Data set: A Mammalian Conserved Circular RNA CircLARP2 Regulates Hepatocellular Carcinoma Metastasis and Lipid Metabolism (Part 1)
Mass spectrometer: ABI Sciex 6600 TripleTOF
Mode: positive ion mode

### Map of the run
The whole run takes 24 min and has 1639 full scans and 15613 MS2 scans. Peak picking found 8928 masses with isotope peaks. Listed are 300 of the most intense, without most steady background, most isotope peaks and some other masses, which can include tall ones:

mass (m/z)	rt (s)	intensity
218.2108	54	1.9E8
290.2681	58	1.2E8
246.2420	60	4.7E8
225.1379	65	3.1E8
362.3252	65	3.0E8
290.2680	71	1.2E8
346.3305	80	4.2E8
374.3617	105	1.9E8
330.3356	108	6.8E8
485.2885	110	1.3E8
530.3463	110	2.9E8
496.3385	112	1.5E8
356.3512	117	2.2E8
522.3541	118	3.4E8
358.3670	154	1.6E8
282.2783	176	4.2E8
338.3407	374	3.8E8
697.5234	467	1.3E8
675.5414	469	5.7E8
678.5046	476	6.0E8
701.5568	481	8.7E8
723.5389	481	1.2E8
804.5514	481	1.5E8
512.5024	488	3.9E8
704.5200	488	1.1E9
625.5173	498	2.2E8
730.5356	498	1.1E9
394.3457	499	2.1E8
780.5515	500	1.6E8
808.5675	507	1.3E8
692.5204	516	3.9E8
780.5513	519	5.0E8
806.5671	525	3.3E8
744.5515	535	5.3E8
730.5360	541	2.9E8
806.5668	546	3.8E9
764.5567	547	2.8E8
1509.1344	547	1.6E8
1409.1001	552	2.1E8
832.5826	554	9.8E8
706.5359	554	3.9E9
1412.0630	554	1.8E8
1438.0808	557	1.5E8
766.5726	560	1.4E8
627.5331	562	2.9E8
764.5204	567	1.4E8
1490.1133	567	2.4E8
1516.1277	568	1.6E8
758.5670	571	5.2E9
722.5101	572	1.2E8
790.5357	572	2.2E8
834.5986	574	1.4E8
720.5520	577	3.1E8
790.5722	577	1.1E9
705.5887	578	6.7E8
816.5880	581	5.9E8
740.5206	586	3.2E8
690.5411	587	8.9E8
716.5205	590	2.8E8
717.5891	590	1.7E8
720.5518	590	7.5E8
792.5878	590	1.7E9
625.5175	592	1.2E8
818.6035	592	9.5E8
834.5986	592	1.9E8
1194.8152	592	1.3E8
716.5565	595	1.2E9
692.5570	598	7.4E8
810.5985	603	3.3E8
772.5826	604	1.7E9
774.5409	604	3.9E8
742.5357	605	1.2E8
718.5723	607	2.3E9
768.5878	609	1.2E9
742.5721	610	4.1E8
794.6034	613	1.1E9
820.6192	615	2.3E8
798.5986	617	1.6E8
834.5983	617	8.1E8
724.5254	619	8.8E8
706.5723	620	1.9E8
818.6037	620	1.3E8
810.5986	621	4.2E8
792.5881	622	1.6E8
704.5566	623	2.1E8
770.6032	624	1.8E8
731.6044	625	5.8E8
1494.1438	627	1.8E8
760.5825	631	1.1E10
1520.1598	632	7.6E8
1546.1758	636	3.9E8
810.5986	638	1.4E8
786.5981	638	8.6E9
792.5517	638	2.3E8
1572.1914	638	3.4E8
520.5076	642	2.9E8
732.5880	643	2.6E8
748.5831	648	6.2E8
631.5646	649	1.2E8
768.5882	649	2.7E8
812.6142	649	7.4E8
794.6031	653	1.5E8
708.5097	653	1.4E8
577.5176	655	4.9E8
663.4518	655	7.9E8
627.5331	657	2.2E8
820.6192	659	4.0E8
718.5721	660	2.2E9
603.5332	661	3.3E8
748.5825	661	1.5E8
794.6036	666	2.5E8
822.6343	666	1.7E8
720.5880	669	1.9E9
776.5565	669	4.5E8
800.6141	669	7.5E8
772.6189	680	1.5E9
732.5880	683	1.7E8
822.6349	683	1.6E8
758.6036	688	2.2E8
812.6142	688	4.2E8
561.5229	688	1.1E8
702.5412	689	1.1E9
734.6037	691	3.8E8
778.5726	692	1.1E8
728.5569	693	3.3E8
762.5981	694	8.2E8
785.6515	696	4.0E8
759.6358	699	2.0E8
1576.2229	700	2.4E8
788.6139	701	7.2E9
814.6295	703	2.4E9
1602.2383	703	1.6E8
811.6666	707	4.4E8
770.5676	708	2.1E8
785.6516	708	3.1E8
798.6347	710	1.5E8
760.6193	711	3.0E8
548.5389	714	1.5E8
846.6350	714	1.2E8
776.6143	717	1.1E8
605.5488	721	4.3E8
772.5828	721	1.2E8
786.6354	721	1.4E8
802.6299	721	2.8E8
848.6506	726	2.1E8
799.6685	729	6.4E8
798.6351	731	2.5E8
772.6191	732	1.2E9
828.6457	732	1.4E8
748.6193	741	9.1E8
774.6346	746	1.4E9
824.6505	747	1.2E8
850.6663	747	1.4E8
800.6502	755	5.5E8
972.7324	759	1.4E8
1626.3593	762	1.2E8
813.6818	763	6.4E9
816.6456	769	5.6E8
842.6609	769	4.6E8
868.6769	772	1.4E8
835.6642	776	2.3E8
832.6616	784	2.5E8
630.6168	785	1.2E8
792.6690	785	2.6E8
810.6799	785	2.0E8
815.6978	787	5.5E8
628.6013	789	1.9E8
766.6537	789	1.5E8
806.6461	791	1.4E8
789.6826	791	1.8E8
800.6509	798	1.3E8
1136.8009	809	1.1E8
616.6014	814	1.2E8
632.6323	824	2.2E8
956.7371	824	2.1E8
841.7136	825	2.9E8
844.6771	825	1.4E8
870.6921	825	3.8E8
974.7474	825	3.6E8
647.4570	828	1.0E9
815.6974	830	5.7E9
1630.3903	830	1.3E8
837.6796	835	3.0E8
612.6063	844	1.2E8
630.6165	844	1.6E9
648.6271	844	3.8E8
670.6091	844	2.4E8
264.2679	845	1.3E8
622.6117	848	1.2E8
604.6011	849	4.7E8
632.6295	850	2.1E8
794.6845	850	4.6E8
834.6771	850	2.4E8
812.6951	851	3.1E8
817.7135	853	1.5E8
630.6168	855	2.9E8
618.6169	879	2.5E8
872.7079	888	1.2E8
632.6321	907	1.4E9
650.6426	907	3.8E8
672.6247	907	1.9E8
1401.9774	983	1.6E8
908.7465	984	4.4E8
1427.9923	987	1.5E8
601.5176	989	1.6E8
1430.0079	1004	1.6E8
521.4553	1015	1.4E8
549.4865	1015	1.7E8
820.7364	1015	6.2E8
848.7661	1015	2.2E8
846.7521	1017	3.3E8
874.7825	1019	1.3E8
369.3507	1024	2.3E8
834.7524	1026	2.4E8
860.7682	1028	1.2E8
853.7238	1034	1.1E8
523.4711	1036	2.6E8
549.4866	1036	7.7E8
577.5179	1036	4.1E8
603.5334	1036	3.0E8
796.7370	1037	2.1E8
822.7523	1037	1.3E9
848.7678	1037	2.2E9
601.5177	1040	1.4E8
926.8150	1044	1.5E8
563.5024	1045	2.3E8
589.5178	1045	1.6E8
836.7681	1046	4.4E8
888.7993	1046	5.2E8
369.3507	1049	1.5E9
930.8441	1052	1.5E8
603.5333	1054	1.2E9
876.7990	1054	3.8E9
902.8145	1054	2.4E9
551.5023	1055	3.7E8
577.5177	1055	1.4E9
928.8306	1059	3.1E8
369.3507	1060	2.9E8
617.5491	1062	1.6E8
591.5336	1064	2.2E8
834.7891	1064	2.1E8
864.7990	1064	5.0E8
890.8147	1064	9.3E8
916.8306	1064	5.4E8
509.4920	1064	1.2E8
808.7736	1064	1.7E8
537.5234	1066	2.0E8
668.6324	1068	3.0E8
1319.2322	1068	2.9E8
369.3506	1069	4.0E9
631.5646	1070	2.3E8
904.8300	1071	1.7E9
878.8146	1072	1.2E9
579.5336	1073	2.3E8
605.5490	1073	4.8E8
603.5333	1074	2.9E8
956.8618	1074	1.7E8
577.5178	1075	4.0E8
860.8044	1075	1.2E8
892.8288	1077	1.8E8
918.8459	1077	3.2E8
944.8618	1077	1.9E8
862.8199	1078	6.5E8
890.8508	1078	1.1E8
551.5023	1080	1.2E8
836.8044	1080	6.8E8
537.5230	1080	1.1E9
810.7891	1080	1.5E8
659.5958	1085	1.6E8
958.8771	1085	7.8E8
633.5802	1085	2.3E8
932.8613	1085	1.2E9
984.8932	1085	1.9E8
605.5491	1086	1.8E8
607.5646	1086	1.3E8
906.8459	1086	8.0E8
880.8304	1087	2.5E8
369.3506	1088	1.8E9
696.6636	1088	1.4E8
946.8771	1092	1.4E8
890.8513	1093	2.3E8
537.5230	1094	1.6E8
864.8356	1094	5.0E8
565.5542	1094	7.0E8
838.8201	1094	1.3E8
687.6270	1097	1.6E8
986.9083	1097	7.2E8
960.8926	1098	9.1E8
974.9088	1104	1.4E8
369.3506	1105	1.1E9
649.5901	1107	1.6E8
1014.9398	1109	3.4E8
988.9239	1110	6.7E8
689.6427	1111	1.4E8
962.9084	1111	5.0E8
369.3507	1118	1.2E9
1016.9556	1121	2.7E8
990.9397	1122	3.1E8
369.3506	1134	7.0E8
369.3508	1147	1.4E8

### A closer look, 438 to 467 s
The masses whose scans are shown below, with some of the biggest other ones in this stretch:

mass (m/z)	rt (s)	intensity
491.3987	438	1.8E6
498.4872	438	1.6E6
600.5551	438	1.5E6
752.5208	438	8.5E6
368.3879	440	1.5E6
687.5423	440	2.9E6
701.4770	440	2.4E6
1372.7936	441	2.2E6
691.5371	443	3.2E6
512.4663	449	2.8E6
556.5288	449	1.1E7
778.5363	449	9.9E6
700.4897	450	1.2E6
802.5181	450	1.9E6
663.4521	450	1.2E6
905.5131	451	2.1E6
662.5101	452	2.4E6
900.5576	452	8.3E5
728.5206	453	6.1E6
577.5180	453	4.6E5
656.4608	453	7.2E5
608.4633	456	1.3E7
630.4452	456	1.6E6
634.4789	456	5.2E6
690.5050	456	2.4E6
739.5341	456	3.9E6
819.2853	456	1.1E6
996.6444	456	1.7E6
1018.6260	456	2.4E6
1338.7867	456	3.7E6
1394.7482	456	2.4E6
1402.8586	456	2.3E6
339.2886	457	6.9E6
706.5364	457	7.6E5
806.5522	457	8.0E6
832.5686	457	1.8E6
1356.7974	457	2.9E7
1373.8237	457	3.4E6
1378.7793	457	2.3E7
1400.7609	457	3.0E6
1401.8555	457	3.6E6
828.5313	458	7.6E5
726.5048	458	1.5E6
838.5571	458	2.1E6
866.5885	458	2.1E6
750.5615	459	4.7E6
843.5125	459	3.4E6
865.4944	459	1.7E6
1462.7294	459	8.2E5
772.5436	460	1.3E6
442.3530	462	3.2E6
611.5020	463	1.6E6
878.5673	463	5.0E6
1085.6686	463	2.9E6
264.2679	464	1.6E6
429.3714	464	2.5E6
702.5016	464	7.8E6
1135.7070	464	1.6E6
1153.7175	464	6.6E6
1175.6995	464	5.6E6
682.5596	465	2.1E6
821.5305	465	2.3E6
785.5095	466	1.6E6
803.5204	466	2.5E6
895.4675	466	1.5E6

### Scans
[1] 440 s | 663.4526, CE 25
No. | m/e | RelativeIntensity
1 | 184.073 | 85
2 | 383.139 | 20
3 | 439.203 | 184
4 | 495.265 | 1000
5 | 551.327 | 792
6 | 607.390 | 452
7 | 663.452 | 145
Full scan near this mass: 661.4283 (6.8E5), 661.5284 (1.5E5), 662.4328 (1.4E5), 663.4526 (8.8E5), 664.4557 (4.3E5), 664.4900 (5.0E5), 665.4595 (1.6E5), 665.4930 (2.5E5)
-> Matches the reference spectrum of Tris(2,4-di-tert-butylphenyl)phosphate. Formula C42H63O4P, ion [M+H]+, structure CC(C)(C)c1ccc(OP(=O)(Oc2ccc(C(C)(C)C)cc2C(C)(C)C)Oc2ccc(C(C)(C)C)cc2C(C)(C)C)c(C(C)(C)C)c1. (Organic acids and derivatives > Organic phosphoric acids and derivatives).
Fragment ions:
  439.203 C26H32O4P+
  495.265 C30H40O4P+
  551.327 C34H48O4P+
  607.390 C38H56O4P+
  663.452 C42H64O4P+ (precursor)

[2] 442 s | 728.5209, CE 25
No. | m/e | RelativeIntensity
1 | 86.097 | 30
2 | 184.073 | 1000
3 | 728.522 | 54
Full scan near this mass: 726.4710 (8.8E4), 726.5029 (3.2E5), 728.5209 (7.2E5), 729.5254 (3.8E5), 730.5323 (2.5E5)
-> Lipid PC 32:3 (C40H74NO8P, [M+H]+); chains and positions are not fixed. Confidence 0.97.
Fragment ions:
  184.073 C5H15NO4P+
  728.522 C40H75NO8P+ (precursor)

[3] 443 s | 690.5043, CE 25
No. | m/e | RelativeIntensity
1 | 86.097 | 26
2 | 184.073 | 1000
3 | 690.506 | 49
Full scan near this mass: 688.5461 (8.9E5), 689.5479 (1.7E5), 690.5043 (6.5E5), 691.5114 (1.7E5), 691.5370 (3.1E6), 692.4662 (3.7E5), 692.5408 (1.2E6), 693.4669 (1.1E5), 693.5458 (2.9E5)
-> Ion formula C37H73NO8P+; adduct and structure open. Confidence 0.99. Class: Glycerophospholipids.
Fragment ions:
  184.073 C5H15NO4P+
  690.506 C37H73NO8P+ (precursor)

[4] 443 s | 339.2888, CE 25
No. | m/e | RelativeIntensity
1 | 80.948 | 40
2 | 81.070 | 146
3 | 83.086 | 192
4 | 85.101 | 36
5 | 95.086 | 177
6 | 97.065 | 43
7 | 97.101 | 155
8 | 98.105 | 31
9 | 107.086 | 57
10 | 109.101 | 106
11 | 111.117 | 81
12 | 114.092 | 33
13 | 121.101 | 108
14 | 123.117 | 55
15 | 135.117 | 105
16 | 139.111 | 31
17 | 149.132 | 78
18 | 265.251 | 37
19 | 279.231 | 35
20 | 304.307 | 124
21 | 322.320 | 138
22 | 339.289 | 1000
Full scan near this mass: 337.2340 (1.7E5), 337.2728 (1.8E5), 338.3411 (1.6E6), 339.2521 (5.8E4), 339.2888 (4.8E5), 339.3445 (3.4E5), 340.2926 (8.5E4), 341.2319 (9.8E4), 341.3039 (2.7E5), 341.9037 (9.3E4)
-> Ion formula C21H39O3+; adduct and structure open. Confidence 1.00. Class: Glycerolipids.
Fragment ions:
  81.070 C6H9+
  83.086 C6H11+
  85.101 C6H13+
  95.086 C7H11+
  97.065 C6H9O+
  97.101 C7H13+
  107.086 C8H11+
  109.101 C8H13+
  111.117 C8H15+
  121.101 C9H13+
  123.117 C9H15+
  135.117 C10H15+
  139.111 C9H15O+
  149.132 C11H17+
  279.231 C18H31O2+
  339.289 C21H39O3+ (precursor)

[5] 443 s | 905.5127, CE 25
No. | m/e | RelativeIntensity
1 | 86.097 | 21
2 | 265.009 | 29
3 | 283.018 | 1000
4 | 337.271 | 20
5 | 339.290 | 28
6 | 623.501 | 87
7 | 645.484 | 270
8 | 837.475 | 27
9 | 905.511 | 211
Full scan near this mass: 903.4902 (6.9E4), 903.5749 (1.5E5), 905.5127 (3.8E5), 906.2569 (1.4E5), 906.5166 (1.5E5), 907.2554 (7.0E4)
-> Lipid PI 38:6 (C47H79O13P, [M+Na]+); chains and positions are not fixed. Confidence 0.97.
Fragment ions:
  283.018 C6H13NaO9P+
  905.511 C47H79NaO13P+ (precursor)

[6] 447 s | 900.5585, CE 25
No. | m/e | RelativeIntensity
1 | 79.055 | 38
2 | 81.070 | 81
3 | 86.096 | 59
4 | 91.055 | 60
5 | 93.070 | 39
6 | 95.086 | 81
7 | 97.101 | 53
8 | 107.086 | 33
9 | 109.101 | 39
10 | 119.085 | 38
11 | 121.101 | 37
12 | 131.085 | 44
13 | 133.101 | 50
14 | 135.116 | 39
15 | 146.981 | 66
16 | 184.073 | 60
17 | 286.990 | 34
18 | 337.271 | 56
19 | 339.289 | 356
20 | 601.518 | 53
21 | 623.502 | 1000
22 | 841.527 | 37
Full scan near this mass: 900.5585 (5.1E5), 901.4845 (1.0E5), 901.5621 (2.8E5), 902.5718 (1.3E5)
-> Elutes with scan 5, and the two masses fit one molecule, C47H79O13P, as [M+Na]+ there and [M+NH4]+ here. That would make the ion C47H83NO13P+.
Fragment ions:
  81.070 C6H9+
  91.055 C7H7+
  95.086 C7H11+
  97.101 C7H13+
  131.085 C10H11+
  133.101 C10H13+
  184.073 C5H15NO4P+
  339.289 C21H39O3+
  601.518 C39H69O4+

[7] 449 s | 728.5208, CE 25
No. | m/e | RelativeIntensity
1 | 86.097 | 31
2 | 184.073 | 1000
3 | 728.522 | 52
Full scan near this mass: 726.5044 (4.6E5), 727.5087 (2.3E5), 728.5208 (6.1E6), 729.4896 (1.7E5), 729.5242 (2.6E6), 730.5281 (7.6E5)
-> Lipid PC 32:3 (C40H74NO8P, [M+H]+); chains and positions are not fixed. Confidence 0.97.
Fragment ions:
  184.073 C5H15NO4P+
  728.522 C40H75NO8P+ (precursor)

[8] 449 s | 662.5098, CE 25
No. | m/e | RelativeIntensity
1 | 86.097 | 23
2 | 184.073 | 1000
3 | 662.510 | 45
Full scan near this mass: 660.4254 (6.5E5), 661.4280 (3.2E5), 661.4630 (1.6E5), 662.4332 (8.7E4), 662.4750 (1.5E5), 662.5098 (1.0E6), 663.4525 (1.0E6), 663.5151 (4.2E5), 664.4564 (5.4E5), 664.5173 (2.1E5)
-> Likely formula C36H72NO7P ([M+H]+, ion C36H73NO7P+). Confidence 0.96. Class: Glycerophospholipids.
Fragment ions:
  184.073 C5H15NO4P+
  662.510 C36H73NO7P+ (precursor)

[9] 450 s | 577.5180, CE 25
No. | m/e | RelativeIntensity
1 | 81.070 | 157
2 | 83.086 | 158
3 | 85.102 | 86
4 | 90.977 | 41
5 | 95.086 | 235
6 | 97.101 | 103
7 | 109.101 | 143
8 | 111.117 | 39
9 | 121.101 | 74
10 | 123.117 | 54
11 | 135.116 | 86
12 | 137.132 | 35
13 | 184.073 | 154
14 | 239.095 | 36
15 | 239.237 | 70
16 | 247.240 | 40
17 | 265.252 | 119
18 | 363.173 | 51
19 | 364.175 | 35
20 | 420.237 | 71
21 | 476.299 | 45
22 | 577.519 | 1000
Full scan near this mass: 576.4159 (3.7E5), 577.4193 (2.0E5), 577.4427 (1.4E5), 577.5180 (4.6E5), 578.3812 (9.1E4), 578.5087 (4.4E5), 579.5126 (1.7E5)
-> Formula only (level 4): ion C37H69O4+; adduct uncertain.
Fragment ions:
  81.070 C6H9+
  83.086 C6H11+
  85.102 C6H13+
  95.086 C7H11+
  97.101 C7H13+
  109.101 C8H13+
  111.117 C8H15+
  121.101 C9H13+
  123.117 C9H15+
  135.116 C10H15+
  137.132 C10H17+
  239.237 C16H31O+
  265.252 C18H33O+
  577.519 C37H69O4+ (precursor)

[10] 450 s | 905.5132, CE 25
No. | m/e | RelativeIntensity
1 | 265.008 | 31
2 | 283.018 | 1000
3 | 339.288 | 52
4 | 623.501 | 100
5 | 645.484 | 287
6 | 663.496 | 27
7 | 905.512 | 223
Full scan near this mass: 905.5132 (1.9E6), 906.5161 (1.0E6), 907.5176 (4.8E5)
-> Lipid PI 38:6 (C47H79O13P, [M+Na]+); chains and positions are not fixed. Confidence 0.98.
Fragment ions:
  283.018 C6H13NaO9P+
  905.512 C47H79NaO13P+ (precursor)

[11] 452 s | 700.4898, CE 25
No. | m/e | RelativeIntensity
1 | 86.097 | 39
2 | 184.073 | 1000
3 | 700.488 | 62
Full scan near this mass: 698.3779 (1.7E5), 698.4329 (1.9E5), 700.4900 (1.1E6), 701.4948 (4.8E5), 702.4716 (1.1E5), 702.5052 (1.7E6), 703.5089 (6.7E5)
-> Likely formula C38H70NO8P ([M+H]+, ion C38H71NO8P+). Confidence 1.00. Class: Glycerophospholipids.
Fragment ions:
  184.073 C5H15NO4P+
  700.488 C38H71NO8P+ (precursor)

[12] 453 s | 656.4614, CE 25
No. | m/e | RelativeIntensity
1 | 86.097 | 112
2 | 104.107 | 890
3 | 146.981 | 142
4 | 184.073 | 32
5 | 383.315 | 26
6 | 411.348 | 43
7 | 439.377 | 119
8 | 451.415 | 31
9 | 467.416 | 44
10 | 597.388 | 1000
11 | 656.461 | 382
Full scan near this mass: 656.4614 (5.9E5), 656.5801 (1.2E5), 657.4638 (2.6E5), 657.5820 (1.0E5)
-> Likely formula C34H68NO7P ([M+Na]+, ion C34H68NNaO7P+). Confidence 0.98. Class: Glycerophospholipids.
Fragment ions:
  86.097 C5H12N+
  104.107 C5H14NO+
  146.981 C2H5NaO4P+
  411.348 C25H47O4+
  597.388 C31H59NaO7P+
  656.461 C34H68NNaO7P+ (precursor)

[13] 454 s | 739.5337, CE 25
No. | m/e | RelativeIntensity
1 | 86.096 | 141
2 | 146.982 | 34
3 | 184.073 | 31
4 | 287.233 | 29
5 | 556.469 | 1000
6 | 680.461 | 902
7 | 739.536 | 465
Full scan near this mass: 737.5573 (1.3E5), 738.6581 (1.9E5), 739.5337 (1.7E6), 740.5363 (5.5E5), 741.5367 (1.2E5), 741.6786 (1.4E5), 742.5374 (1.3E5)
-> Likely formula C39H77N2O7P ([M+Na]+, ion C39H77N2NaO7P+). Confidence 0.94. Class: Sphingolipids.
Fragment ions:
  86.096 C5H12N+
  556.469 C34H63NNaO3+
  680.461 C36H68NNaO7P+
  739.536 C39H77N2NaO7P+ (precursor)

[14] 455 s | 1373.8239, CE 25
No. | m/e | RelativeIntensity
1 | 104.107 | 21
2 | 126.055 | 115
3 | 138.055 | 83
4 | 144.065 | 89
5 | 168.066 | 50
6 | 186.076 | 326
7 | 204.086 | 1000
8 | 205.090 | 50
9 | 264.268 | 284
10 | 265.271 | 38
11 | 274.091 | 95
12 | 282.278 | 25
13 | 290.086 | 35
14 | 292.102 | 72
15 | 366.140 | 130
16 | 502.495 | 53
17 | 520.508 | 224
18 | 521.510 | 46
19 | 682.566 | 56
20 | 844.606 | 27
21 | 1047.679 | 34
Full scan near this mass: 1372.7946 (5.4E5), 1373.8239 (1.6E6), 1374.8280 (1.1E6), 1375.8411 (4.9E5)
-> Likely formula C65H117N3O26 ([M+NH4]+, ion C65H121N4O26+). Confidence 0.97. Class: Sphingolipids.
Structure candidates for C65H117N3O26 [M+NH4]+, most likely first:
  GM2 d18:1/16:0, CCCCCCCCCCCCCC=CC(O)C(COC1OC(CO)C(OC2OC(CO)C(OC3OC(CO)C(O)C(O)C3NC(C)=O)C(OC3(C(=O)O)CC(O)C(NC(C)=O)C(C(O)C(O)CO)O3)C2O)C(O)C1O)NC(=O)CCCCCCCCCCCCCCC: 0.44
  GM2 d20:1/14:0, CCCCCCCCCCCCCCCC=CC(O)C(COC1OC(CO)C(OC2OC(CO)C(OC3OC(CO)C(O)C(O)C3NC(C)=O)C(OC3(C(=O)O)CC(O)C(NC(C)=O)C(C(O)C(O)CO)O3)C2O)C(O)C1O)NC(=O)CCCCCCCCCCCCC: 0.06
  other: 0.50
Fragment ions:
  126.055 C6H8NO2+
  138.055 C7H8NO2+
  144.065 C6H10NO3+
  168.066 C8H10NO3+
  186.076 C8H12NO4+
  204.086 C8H14NO5+
  264.268 C18H34N+
  366.140 C14H24NO10+
  502.495 C29H64N3O3+

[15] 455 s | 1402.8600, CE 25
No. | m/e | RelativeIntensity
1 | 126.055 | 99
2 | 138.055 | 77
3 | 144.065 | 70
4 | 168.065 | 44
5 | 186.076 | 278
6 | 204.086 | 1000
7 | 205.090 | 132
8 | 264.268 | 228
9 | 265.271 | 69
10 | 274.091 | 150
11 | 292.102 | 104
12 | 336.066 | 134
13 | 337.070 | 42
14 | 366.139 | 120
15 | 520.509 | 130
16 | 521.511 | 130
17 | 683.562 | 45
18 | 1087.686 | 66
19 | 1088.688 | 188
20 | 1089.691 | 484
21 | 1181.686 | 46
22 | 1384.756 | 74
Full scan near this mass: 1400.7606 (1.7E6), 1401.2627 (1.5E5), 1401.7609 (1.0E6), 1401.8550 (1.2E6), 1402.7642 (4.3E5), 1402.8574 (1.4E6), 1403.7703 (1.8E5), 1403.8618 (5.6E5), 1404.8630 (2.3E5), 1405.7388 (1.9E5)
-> Likely formula C67H121N3O26 ([M+NH4]+, ion C67H125N4O26+). The selected precursor is its M+1 isotope peak. Confidence 0.74.

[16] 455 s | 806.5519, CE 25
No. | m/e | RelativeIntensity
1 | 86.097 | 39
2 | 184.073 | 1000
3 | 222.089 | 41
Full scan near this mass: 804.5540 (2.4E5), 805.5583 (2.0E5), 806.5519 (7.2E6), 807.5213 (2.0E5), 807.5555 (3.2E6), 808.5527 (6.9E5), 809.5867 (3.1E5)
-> Ion formula C42H81NO11P+; adduct and structure open. Confidence 0.96. Class: Glycerophospholipids.
Fragment ions:
  184.073 C5H15NO4P+
  222.089 C8H17NO4P+

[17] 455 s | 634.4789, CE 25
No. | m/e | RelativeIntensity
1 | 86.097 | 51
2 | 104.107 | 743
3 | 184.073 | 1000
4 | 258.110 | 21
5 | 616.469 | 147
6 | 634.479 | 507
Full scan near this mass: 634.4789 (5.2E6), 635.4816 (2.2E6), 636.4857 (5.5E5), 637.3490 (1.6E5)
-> Likely formula C34H68NO7P ([M+H]+, ion C34H69NO7P+). Confidence 1.00. Class: Glycerophospholipids.
Fragment ions:
  86.097 C5H12N+
  104.107 C5H14NO+
  184.073 C5H15NO4P+
  616.469 C34H67NO6P+
  634.479 C34H69NO7P+ (precursor)

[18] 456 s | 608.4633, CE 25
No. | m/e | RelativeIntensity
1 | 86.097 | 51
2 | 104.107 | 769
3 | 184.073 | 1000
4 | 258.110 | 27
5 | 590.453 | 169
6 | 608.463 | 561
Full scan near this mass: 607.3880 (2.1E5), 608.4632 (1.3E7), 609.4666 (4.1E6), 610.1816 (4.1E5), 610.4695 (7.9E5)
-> Fragments are those of a lysophosphatidylcholine. Mass fits LPC 24:0, C32H66NO7P, as [M+H]+.
Fragment ions:
  86.097 C5H12N+
  104.107 C5H14NO+
  184.073 C5H15NO4P+
  608.463 C32H67NO7P+ (precursor)

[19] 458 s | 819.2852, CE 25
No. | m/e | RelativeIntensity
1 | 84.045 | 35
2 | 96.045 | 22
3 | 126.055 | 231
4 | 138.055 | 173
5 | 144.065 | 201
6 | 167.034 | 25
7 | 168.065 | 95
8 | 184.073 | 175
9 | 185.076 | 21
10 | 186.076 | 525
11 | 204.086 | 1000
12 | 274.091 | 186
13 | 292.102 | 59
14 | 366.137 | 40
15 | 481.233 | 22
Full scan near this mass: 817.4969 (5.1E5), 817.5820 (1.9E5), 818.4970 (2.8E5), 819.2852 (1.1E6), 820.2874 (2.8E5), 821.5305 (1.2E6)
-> Ion formula C31H51N2O23+; adduct and structure open. Confidence 0.95. Class: Organooxygen compounds.
Fragment ions:
  126.055 C6H8NO2+
  138.055 C7H8NO2+
  144.065 C6H10NO3+
  168.065 C8H10NO3+
  186.076 C8H12NO4+
  204.086 C8H14NO5+

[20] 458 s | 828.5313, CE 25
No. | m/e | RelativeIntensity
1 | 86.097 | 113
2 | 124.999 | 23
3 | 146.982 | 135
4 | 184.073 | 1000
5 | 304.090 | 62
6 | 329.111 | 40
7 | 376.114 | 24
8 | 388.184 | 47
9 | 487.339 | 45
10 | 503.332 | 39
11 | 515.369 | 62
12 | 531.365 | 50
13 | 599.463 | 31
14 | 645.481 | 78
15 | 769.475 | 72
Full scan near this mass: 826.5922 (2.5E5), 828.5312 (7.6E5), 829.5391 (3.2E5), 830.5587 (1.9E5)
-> Ion formula probably C42H80NNaO11P+. Another ion of the same compound would help confirm this. Confidence 0.77.
Fragment ions:
  86.097 C5H12N+
  146.982 C2H5NaO4P+

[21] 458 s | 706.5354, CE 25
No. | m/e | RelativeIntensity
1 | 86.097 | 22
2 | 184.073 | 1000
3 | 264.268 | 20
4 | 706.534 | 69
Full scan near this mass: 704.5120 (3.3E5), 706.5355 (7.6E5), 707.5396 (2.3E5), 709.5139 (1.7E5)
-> [M+H]+ of PC 30:0, C38H76NO8P (rule-based lipid annotation).
Fragment ions:
  184.073 C5H15NO4P+
  706.534 C38H77NO8P+ (precursor)

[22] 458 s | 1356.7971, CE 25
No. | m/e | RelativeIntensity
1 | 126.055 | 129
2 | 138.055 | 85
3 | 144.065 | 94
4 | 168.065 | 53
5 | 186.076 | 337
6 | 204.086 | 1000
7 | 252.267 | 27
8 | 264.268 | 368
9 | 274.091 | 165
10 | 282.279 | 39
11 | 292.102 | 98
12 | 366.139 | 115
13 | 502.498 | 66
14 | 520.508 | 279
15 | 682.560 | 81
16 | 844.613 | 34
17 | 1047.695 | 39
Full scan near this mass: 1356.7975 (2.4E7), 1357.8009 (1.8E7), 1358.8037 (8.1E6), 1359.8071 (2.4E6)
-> Elutes with scan 14, and the two masses fit one molecule, C65H117N3O26, as [M+NH4]+ there and [M+H]+ here. So this ion is probably C65H118N3O26+.
Structure candidates for C65H117N3O26 [M+H]+, most likely first:
  GM2 d18:1/16:0, CCCCCCCCCCCCCC=CC(O)C(COC1OC(CO)C(OC2OC(CO)C(OC3OC(CO)C(O)C(O)C3NC(C)=O)C(OC3(C(=O)O)CC(O)C(NC(C)=O)C(C(O)C(O)CO)O3)C2O)C(O)C1O)NC(=O)CCCCCCCCCCCCCCC: 0.48
  CCCCCCCCCCCCCC=CC(O)C(COC1OC(CO)C(OC2OC(CO)C(OC3OC(COC4(C(=O)O)CC(O)C(NC(C)=O)C(C(O)C(O)CO)O4)C(O)C(O)C3NC(C)=O)C(O)C2O)C(O)C1O)NC(=O)CCCCCCCCCCCCCCC: 0.05
  other: 0.47
Fragment ions:
  126.055 C6H8NO2+
  138.055 C7H8NO2+
  144.065 C6H10NO3+
  168.065 C8H10NO3+
  186.076 C8H12NO4+
  204.086 C8H14NO5+
  264.268 C18H34N+
  274.091 C11H16NO7+
  292.102 C11H18NO8+
  366.139 C14H24NO10+
  502.498 C34H64NO+

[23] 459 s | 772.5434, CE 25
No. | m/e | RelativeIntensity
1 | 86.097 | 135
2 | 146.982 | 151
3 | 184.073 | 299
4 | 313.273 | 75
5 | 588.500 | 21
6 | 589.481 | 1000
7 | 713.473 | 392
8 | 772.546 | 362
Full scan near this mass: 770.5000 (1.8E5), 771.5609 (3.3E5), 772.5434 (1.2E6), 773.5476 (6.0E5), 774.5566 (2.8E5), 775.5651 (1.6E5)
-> Ion formula C40H80NNaO9P+; adduct and structure open. Another ion of the same compound would help confirm this. Confidence 0.97.
Fragment ions:
  86.097 C5H12N+
  146.982 C2H5NaO4P+
  589.481 C35H66NaO5+
  713.473 C37H71NaO9P+
  772.546 C40H80NNaO9P+ (precursor)

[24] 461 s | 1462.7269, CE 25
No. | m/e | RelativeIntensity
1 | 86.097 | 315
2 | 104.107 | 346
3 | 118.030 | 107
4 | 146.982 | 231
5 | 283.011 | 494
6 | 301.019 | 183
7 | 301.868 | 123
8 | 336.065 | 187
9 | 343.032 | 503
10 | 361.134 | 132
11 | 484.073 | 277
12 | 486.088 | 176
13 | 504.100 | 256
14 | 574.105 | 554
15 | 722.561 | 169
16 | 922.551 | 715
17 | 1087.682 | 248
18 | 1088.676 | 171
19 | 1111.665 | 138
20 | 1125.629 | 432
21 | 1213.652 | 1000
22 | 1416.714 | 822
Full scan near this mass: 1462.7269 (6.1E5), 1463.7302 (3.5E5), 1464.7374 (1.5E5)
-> By mass alone: 104.107 C5H14NO+, 86.097 C5H12N+.

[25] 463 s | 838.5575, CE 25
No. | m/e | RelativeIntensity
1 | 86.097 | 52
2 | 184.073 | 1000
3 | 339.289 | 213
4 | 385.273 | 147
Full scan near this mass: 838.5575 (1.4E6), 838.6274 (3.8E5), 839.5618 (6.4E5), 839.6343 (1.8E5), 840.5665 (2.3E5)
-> Ion formula C46H81NO10P+; adduct and structure open. Confidence 0.99. Class: Glycerophospholipids.
Fragment ions:
  86.097 C5H12N+
  184.073 C5H15NO4P+
  339.289 C21H39O3+
  385.273 C18H42O6P+

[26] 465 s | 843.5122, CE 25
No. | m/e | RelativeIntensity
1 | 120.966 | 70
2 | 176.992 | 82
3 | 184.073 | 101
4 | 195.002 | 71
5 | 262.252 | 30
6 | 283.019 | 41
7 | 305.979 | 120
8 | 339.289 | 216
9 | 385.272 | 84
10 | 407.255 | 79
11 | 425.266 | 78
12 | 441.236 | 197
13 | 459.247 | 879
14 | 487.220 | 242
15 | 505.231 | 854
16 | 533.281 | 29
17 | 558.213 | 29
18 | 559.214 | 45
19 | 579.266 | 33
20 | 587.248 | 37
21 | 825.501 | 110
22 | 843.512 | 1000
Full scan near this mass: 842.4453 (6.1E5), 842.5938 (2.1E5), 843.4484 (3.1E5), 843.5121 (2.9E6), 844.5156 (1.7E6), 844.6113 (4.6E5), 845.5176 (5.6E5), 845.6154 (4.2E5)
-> Elutes with scan 25, and together they fit one molecule, C46H77O10P, as [M+NH4]+ there and [M+Na]+ here. So this ion is probably C46H77NaO10P+.

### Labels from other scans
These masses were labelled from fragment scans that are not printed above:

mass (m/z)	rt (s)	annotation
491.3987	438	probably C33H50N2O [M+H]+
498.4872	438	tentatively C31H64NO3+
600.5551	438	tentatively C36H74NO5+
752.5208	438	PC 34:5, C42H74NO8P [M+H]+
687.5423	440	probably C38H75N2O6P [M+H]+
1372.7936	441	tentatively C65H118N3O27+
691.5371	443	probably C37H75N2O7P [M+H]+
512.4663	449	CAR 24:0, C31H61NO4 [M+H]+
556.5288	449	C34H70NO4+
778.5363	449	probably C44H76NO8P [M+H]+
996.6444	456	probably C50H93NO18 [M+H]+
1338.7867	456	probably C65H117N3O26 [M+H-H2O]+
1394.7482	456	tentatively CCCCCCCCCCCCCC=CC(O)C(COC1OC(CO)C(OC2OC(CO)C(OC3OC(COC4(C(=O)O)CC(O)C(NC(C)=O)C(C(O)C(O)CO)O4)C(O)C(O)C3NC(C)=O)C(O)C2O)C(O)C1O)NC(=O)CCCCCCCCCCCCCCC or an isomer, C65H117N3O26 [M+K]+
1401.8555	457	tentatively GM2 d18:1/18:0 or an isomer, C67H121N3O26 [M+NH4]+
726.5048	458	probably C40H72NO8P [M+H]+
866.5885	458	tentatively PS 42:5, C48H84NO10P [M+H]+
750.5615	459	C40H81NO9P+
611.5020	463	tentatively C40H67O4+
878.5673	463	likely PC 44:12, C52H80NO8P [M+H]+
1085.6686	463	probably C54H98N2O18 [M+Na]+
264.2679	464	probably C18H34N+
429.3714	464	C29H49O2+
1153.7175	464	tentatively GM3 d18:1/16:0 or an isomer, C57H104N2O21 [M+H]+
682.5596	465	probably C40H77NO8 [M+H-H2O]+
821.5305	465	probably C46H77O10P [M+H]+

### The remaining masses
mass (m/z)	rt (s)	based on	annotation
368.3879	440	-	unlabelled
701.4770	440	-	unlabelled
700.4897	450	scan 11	probably C38H70NO8P [M+H]+
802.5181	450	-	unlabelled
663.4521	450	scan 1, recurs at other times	putatively Tris(2,4-di-tert-butylphenyl)phosphate, C42H63O4P [M+H]+, usually a lab contaminant (perhaps background, or a peak's tail)
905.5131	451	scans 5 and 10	PI 38:6, C47H79O13P [M+Na]+
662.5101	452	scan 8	probably C36H72NO7P [M+H]+
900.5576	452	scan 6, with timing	probably [M+NH4]+ of the molecule that gives 905.5131 (PI 38:6)
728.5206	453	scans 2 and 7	PC 32:3, C40H74NO8P [M+H]+
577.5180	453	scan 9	C37H69O4+
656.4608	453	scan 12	probably C34H68NO7P [M+Na]+
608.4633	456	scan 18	LPC 24:0, C32H66NO7P [M+H]+
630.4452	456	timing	probably [M+Na]+ of the molecule that gives 608.4633 (LPC 24:0)
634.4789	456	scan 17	probably C34H68NO7P [M+H]+
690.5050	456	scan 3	C37H73NO8P+
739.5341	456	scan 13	probably C39H77N2O7P [M+Na]+
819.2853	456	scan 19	C31H51N2O23+
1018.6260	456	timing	probably [M+Na]+ of the molecule that gives 996.6444 (C50H93NO18)
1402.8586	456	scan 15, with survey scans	probably an isotope peak of 1401.8555
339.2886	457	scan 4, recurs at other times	C21H39O3+ (perhaps background, or a peak's tail)
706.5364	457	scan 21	PC 30:0, C38H76NO8P [M+H]+
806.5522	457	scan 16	C42H81NO11P+
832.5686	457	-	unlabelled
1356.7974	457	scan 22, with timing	probably [M+H]+ of the molecule that gives 1394.7482 (C65H117N3O26)
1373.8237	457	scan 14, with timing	probably [M+NH4]+ of the molecule that gives 1394.7482 (C65H117N3O26)
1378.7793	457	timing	probably [M+Na]+ of the molecule that gives 1394.7482 (C65H117N3O26)
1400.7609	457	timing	probably [M+2Na-H]+ of the molecule that gives 1394.7482 (C65H117N3O26)
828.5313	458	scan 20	tentatively C42H80NNaO11P+
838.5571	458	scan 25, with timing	probably [M+NH4]+ of the molecule that gives 843.5125 (C46H77O10P)
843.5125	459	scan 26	probably C46H77O10P [M+Na]+
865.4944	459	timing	probably [M+2Na-H]+ of the molecule that gives 843.5125 (C46H77O10P)
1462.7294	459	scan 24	unlabelled
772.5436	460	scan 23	probably C40H80NNaO9P+
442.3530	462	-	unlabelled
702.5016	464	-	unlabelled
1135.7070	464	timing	probably [M+H-H2O]+ of the molecule that gives 1153.7175 (tentatively GM3 d18:1/16:0 or an isomer)
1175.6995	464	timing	probably [M+Na]+ of the molecule that gives 1153.7175 (tentatively GM3 d18:1/16:0 or an isomer)
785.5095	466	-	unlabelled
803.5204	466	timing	probably [M+H-H2O]+ of the molecule that gives 821.5305 (C46H77O10P)
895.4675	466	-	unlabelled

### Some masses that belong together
- At 451 s, 2 masses probably come from one molecule, PI 38:6 (C47H79O13P): 905.5131 [M+Na]+ and 900.5576 [M+NH4]+.
- At 456 s, 2 masses probably come from one molecule, LPC 24:0 (C32H66NO7P): 608.4633 [M+H]+ and 630.4452 [M+Na]+.
- At 456 s, 5 masses probably come from one molecule, tentatively CCCCCCCCCCCCCC=CC(O)C(COC1OC(CO)C(OC2OC(CO)C(OC3OC(COC4(C(=O)O)CC(O)C(NC(C)=O)C(C(O)C(O)CO)O4)C(O)C(O)C3NC(C)=O)C(O)C2O)C(O)C1O)NC(=O)CCCCCCCCCCCCCCC or an isomer (C65H117N3O26): 1394.7482 [M+K]+, 1356.7974 [M+H]+, 1378.7793 [M+Na]+, 1373.8237 [M+NH4]+ and 1400.7609 [M+2Na-H]+.
- At 456 s, 2 masses probably come from one molecule, C50H93NO18: 996.6444 [M+H]+ and 1018.6260 [M+Na]+.
- At 459 s, 3 masses probably come from one molecule, C46H77O10P: 843.5125 [M+Na]+, 838.5571 [M+NH4]+ and 865.4944 [M+2Na-H]+.
- At 464 s, 3 masses probably come from one molecule, tentatively GM3 d18:1/16:0 or an isomer (C57H104N2O21): 1153.7175 [M+H]+, 1175.6995 [M+Na]+ and 1135.7070 [M+H-H2O]+.
- At 465 s, 2 masses probably come from one molecule, C46H77O10P: 821.5305 [M+H]+ and 803.5204 [M+H-H2O]+.